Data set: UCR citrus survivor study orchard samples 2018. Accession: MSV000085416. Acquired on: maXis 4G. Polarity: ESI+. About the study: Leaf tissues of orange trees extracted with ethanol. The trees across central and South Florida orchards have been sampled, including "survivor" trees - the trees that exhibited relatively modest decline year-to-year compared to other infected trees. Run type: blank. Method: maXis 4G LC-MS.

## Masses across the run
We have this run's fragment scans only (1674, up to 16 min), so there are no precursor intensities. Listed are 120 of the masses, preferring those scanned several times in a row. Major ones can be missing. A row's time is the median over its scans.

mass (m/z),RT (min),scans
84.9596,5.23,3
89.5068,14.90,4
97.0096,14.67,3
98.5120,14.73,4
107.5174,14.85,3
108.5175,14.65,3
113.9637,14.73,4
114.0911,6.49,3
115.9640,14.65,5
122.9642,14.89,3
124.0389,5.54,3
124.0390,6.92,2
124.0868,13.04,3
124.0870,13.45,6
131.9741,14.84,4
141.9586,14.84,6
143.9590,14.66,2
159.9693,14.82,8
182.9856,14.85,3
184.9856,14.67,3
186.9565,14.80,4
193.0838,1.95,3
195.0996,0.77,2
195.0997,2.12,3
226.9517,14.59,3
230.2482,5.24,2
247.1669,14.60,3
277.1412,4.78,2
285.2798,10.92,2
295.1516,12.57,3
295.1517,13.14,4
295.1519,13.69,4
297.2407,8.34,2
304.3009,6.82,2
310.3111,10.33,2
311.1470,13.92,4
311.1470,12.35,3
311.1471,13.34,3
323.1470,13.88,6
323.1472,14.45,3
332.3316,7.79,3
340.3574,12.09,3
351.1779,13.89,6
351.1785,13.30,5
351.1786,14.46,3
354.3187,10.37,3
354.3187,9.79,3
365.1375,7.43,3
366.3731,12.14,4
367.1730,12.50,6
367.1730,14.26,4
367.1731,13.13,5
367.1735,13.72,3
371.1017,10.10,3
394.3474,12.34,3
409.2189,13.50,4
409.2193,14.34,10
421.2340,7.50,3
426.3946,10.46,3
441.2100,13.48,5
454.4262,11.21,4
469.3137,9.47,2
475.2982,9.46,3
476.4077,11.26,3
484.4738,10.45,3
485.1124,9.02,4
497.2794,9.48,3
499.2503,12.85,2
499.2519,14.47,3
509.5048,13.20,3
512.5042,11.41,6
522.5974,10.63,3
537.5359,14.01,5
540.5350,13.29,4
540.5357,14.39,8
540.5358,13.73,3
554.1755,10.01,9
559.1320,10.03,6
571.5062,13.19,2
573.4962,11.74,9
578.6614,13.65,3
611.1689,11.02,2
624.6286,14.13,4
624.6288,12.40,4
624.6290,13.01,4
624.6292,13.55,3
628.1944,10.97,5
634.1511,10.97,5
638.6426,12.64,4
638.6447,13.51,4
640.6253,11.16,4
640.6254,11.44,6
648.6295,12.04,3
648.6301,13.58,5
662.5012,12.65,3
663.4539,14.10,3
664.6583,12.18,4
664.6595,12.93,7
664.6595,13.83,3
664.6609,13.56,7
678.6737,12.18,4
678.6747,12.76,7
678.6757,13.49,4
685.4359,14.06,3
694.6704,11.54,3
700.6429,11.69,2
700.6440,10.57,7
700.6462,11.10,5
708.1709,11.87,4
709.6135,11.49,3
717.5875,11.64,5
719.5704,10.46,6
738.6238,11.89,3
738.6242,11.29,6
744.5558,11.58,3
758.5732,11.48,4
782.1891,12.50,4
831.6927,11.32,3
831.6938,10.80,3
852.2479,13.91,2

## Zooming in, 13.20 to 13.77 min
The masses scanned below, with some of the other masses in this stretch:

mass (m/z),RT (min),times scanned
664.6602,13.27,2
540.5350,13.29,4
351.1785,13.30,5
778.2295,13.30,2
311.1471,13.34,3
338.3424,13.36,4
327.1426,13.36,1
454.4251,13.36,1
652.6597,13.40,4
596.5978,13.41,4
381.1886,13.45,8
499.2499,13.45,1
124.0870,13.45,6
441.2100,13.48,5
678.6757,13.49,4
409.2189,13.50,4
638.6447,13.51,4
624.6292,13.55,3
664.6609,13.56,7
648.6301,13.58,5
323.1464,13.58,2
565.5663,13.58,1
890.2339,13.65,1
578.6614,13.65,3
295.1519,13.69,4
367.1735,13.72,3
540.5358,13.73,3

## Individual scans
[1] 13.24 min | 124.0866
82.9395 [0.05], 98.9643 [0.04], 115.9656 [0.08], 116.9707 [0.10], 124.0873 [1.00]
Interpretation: Ion formula C6H10N3+; adduct and structure open. This scan alone may not settle the call.

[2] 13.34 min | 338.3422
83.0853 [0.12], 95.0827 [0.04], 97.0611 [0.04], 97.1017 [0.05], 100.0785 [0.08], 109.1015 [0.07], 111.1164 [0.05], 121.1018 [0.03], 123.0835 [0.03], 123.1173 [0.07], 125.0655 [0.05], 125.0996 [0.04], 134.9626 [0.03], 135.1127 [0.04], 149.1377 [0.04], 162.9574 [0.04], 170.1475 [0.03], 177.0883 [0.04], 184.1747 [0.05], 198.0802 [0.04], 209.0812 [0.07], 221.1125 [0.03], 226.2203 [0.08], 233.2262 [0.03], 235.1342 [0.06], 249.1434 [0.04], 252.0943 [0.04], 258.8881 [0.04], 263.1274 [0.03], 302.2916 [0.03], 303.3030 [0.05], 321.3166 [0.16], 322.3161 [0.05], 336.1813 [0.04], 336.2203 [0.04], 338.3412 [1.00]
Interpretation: Ion formula C22H44NO+; adduct and structure open.

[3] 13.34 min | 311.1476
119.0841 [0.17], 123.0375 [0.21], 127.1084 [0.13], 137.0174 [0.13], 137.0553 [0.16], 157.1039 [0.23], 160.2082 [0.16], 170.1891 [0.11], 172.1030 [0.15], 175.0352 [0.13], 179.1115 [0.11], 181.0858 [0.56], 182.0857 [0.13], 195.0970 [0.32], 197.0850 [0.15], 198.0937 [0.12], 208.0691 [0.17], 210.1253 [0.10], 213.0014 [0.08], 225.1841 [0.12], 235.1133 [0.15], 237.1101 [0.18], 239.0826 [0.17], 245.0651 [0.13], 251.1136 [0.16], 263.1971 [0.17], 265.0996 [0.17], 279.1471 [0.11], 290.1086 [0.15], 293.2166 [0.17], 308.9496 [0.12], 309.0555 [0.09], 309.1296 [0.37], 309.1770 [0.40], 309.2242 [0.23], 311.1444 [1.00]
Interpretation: Best ion formula, uncertain: C14H24NaO6+. This scan alone may not settle the call. Much of the strong signal is not assigned to this ion.

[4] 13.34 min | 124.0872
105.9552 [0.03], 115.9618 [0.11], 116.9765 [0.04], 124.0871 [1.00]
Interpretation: Ion formula C6H10N3+; adduct and structure open. This scan alone may not settle the call.

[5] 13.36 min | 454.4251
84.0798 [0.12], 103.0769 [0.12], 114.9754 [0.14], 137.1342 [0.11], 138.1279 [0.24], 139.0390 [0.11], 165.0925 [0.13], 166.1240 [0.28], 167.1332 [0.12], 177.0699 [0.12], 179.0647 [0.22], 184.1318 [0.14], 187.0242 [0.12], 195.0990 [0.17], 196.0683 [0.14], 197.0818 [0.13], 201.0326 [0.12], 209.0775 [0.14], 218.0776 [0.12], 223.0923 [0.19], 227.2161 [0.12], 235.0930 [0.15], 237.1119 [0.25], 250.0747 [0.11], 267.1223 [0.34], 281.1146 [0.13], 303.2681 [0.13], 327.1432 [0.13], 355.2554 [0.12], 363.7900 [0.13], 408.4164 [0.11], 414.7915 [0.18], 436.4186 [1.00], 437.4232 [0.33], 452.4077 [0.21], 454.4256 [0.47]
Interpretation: Best ion formula, uncertain: C28H56NO3+.

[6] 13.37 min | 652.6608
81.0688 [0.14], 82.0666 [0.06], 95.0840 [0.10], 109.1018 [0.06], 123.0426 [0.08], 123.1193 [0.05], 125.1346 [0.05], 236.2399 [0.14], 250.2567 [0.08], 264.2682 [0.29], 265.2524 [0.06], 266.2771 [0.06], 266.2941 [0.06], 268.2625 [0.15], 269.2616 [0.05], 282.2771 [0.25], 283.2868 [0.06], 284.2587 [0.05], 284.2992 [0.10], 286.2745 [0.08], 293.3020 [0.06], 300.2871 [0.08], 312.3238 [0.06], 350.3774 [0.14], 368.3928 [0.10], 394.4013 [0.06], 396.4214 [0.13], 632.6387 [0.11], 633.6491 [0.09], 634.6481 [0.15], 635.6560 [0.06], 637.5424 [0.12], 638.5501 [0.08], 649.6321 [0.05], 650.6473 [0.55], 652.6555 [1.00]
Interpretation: Best ion formula, uncertain: C42H86NO3+.

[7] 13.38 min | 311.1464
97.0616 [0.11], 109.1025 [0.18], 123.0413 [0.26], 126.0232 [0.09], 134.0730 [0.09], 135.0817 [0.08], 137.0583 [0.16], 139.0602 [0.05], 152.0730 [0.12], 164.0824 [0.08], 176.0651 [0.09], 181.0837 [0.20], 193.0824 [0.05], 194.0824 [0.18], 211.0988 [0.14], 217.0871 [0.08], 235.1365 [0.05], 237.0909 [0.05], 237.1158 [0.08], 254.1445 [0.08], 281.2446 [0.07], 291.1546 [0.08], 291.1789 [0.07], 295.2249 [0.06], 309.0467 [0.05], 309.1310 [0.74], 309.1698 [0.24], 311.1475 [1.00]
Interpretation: Best ion formula, uncertain: C14H24NaO6+. This scan alone may not settle the call.

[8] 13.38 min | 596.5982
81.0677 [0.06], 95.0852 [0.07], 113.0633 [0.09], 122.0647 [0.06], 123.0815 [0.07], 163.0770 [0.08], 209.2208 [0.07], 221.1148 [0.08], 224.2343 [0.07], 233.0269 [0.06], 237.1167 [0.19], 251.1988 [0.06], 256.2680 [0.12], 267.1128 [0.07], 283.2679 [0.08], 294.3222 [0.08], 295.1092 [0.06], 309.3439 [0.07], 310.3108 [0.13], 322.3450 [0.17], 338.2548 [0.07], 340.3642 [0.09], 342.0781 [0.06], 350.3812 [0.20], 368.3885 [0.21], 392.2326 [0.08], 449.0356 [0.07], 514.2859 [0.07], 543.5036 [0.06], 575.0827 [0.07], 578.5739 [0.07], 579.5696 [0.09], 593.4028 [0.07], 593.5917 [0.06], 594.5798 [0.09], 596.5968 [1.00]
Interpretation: Best ion formula, uncertain: C38H78NO3+.

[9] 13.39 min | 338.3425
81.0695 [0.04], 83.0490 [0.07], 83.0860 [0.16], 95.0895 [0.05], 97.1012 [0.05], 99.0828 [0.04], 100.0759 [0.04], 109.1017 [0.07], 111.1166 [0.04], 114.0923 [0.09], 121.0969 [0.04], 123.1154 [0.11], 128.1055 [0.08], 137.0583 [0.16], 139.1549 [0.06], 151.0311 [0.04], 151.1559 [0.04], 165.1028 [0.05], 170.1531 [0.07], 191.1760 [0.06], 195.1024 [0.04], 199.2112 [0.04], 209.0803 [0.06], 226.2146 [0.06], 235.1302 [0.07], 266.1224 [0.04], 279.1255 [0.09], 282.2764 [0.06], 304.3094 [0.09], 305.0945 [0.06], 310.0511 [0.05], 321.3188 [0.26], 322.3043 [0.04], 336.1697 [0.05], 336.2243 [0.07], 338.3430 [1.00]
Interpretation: Best ion formula, uncertain: C22H44NO+.

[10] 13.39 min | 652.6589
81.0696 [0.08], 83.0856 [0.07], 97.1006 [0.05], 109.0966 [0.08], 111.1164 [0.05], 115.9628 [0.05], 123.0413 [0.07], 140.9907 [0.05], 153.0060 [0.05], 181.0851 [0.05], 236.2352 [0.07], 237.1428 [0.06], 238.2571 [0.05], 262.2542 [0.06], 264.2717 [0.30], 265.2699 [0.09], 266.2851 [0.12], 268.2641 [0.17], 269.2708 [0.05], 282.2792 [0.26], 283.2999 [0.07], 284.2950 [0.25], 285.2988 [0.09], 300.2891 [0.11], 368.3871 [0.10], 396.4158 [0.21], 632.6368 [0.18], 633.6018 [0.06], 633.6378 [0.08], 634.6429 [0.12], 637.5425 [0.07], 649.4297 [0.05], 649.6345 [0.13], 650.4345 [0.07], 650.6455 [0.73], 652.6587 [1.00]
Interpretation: Best ion formula, uncertain: C42H86NO3+.

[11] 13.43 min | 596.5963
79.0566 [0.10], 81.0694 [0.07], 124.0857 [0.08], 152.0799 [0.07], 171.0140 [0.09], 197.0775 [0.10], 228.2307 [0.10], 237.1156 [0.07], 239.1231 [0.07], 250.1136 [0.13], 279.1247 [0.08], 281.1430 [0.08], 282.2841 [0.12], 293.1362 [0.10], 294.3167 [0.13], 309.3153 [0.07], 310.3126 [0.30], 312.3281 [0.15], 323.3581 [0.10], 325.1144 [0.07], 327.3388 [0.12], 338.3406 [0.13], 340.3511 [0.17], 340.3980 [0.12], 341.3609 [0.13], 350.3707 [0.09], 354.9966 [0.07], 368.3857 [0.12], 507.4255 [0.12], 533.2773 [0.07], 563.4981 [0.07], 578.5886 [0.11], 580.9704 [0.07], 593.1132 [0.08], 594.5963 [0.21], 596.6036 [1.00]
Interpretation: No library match. No formula scored well. Low-mass fragments fit 81.0694 C6H9+.

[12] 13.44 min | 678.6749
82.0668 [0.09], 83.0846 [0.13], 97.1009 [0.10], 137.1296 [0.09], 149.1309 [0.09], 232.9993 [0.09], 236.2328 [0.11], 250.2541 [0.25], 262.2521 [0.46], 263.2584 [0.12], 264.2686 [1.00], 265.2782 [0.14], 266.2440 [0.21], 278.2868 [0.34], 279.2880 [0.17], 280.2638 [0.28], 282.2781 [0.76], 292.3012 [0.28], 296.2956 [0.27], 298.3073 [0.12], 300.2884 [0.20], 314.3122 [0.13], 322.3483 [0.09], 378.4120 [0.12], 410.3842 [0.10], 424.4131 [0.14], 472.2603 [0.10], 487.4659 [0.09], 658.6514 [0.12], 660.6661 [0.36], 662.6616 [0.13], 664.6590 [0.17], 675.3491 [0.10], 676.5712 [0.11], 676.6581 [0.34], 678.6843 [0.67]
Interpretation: ceramide; Cer 44:1;O2; C44H87NO3; [M+H]+.
Assigned peaks: 664.6590 C43H86NO3+ loss of CH2 | 660.6661 C44H86NO2+ loss of H2O | 424.4131 C27H54NO2+ | 322.3483 C22H44N+ | 300.2884 C18H38NO2+ | 296.2956 C19H38NO+ | 292.3012 C20H38N+ | 282.2781 C18H36NO+ | 280.2638 C18H34NO+ | 264.2686 C18H34N+ | 262.2521 C18H32N+ | 250.2541 C17H32N+ | 97.1009 C7H13+ | 83.0846 C6H11+

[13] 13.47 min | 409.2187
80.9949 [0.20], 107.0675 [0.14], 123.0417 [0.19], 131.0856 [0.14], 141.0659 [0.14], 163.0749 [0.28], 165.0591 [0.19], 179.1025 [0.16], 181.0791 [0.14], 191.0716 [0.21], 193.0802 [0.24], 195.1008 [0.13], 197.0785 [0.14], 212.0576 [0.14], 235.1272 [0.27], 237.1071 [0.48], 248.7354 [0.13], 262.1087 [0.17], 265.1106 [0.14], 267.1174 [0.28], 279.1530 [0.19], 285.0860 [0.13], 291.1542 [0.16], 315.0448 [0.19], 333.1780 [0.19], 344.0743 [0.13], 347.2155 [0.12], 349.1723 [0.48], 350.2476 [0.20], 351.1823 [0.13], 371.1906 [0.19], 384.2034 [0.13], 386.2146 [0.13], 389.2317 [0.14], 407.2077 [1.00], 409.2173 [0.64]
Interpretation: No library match. No formula scored well. Low-mass fragments fit 141.0659 C6H9N2O2+, 131.0856 C10H11+.

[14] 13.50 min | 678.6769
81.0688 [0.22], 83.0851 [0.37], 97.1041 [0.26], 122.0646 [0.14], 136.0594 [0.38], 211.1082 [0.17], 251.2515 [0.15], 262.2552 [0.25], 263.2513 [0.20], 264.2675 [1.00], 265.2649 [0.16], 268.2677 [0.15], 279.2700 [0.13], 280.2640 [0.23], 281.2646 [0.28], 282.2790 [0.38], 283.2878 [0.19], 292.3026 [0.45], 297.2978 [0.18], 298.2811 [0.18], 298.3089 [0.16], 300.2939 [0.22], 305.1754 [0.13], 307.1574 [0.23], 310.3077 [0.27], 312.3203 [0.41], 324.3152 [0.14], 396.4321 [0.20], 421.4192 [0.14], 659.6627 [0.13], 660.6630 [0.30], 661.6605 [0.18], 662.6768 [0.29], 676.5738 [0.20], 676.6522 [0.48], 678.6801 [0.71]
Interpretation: The fragments point to ceramide: Cer 18:1;O2/26:0, C44H87NO3, [M+H]+.
Assigned peaks: 678.6801 C44H88NO3+ precursor | 660.6630 C44H86NO2+ loss of H2O | 298.3089 C19H40NO+ | 282.2790 C18H36NO+ | 280.2640 C18H34NO+ | 264.2675 C18H34N+ | 83.0851 C6H11+ | 81.0688 C6H9+

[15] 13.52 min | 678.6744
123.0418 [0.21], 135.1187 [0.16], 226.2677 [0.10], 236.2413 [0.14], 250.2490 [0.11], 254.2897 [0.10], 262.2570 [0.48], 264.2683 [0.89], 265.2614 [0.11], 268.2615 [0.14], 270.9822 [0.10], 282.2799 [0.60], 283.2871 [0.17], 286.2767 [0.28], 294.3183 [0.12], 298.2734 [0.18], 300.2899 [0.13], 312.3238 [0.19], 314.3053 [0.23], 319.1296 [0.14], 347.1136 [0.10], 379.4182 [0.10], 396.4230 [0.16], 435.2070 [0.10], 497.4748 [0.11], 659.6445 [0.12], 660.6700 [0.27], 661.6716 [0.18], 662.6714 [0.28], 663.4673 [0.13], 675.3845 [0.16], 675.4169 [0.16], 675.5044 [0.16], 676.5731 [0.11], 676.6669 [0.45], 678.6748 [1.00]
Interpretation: The fragments point to ceramide: Cer 18:1;O2/26:0, C44H87NO3, [M+H]+.
Assigned peaks: 678.6748 C44H88NO3+ precursor | 314.3053 C19H40NO2+ | 300.2899 C18H38NO2+ | 298.2734 C18H36NO2+ | 282.2799 C18H36NO+ | 264.2683 C18H34N+

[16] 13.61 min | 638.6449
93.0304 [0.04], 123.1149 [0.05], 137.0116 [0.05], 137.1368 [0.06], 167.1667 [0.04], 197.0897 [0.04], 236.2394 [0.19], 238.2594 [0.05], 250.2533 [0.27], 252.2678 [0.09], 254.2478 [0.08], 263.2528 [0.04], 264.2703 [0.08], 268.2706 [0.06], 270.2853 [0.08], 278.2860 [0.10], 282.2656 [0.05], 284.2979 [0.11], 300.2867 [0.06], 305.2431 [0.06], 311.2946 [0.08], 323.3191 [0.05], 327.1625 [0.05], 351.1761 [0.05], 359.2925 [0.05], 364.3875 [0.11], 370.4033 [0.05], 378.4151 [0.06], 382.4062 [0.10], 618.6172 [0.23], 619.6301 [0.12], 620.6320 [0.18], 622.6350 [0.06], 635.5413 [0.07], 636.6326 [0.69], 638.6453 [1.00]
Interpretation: Best ion formula, uncertain: C41H84NO3+.

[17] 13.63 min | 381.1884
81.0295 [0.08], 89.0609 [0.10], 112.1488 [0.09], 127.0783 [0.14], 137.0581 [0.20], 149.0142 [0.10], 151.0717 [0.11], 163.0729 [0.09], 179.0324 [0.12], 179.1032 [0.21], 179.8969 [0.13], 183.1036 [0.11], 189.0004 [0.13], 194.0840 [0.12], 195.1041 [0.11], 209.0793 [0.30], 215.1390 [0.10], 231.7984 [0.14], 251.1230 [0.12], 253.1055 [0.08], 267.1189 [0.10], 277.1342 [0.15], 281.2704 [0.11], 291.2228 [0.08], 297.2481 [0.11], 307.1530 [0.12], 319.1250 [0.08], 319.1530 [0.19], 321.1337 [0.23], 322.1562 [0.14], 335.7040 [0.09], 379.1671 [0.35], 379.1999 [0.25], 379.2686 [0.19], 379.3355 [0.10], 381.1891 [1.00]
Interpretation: Best ion formula, uncertain: C20H29O7+. This scan alone may not settle the call. Much of the strong signal is not assigned to this ion.

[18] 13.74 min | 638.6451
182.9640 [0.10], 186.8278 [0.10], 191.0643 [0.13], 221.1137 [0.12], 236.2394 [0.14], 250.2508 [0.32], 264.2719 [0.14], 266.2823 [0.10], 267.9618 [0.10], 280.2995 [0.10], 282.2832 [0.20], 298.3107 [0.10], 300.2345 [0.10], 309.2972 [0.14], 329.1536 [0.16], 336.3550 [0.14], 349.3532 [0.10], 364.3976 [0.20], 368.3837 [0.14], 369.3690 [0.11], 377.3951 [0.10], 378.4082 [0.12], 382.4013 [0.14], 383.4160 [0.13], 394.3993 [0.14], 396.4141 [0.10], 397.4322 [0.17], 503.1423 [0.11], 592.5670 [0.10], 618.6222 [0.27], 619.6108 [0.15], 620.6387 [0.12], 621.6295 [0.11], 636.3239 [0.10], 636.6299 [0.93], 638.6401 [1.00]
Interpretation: Best ion formula, uncertain: C41H84NO3+.

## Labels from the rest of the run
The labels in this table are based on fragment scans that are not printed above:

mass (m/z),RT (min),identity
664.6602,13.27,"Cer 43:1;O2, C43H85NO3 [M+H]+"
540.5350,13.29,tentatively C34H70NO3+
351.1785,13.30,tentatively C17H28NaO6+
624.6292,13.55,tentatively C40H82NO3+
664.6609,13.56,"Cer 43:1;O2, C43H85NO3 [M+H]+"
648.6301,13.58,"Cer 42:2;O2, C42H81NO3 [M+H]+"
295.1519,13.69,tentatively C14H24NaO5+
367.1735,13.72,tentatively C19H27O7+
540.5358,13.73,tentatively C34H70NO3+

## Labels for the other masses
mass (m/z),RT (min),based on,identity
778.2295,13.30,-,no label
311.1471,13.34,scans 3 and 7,tentatively C14H24NaO6+ (the spectrum may be mixed)
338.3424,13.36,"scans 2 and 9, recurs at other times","probably C22H44NO+ (perhaps background, or a peak's tail)"
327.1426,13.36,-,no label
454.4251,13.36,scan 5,tentatively C28H56NO3+
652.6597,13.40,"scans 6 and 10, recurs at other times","tentatively C42H86NO3+ (perhaps background, or a peak's tail)"
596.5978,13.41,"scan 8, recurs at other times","tentatively C38H78NO3+ (perhaps background, or a peak's tail)"
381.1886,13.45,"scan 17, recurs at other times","tentatively C20H29O7+ (the spectrum may be mixed) (perhaps background, or a peak's tail)"
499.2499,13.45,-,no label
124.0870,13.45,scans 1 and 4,probably C6H10N3+
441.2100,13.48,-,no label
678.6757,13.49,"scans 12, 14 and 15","Cer 44:1;O2, C44H87NO3 [M+H]+"
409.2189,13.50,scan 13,no label
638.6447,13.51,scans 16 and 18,tentatively C41H84NO3+
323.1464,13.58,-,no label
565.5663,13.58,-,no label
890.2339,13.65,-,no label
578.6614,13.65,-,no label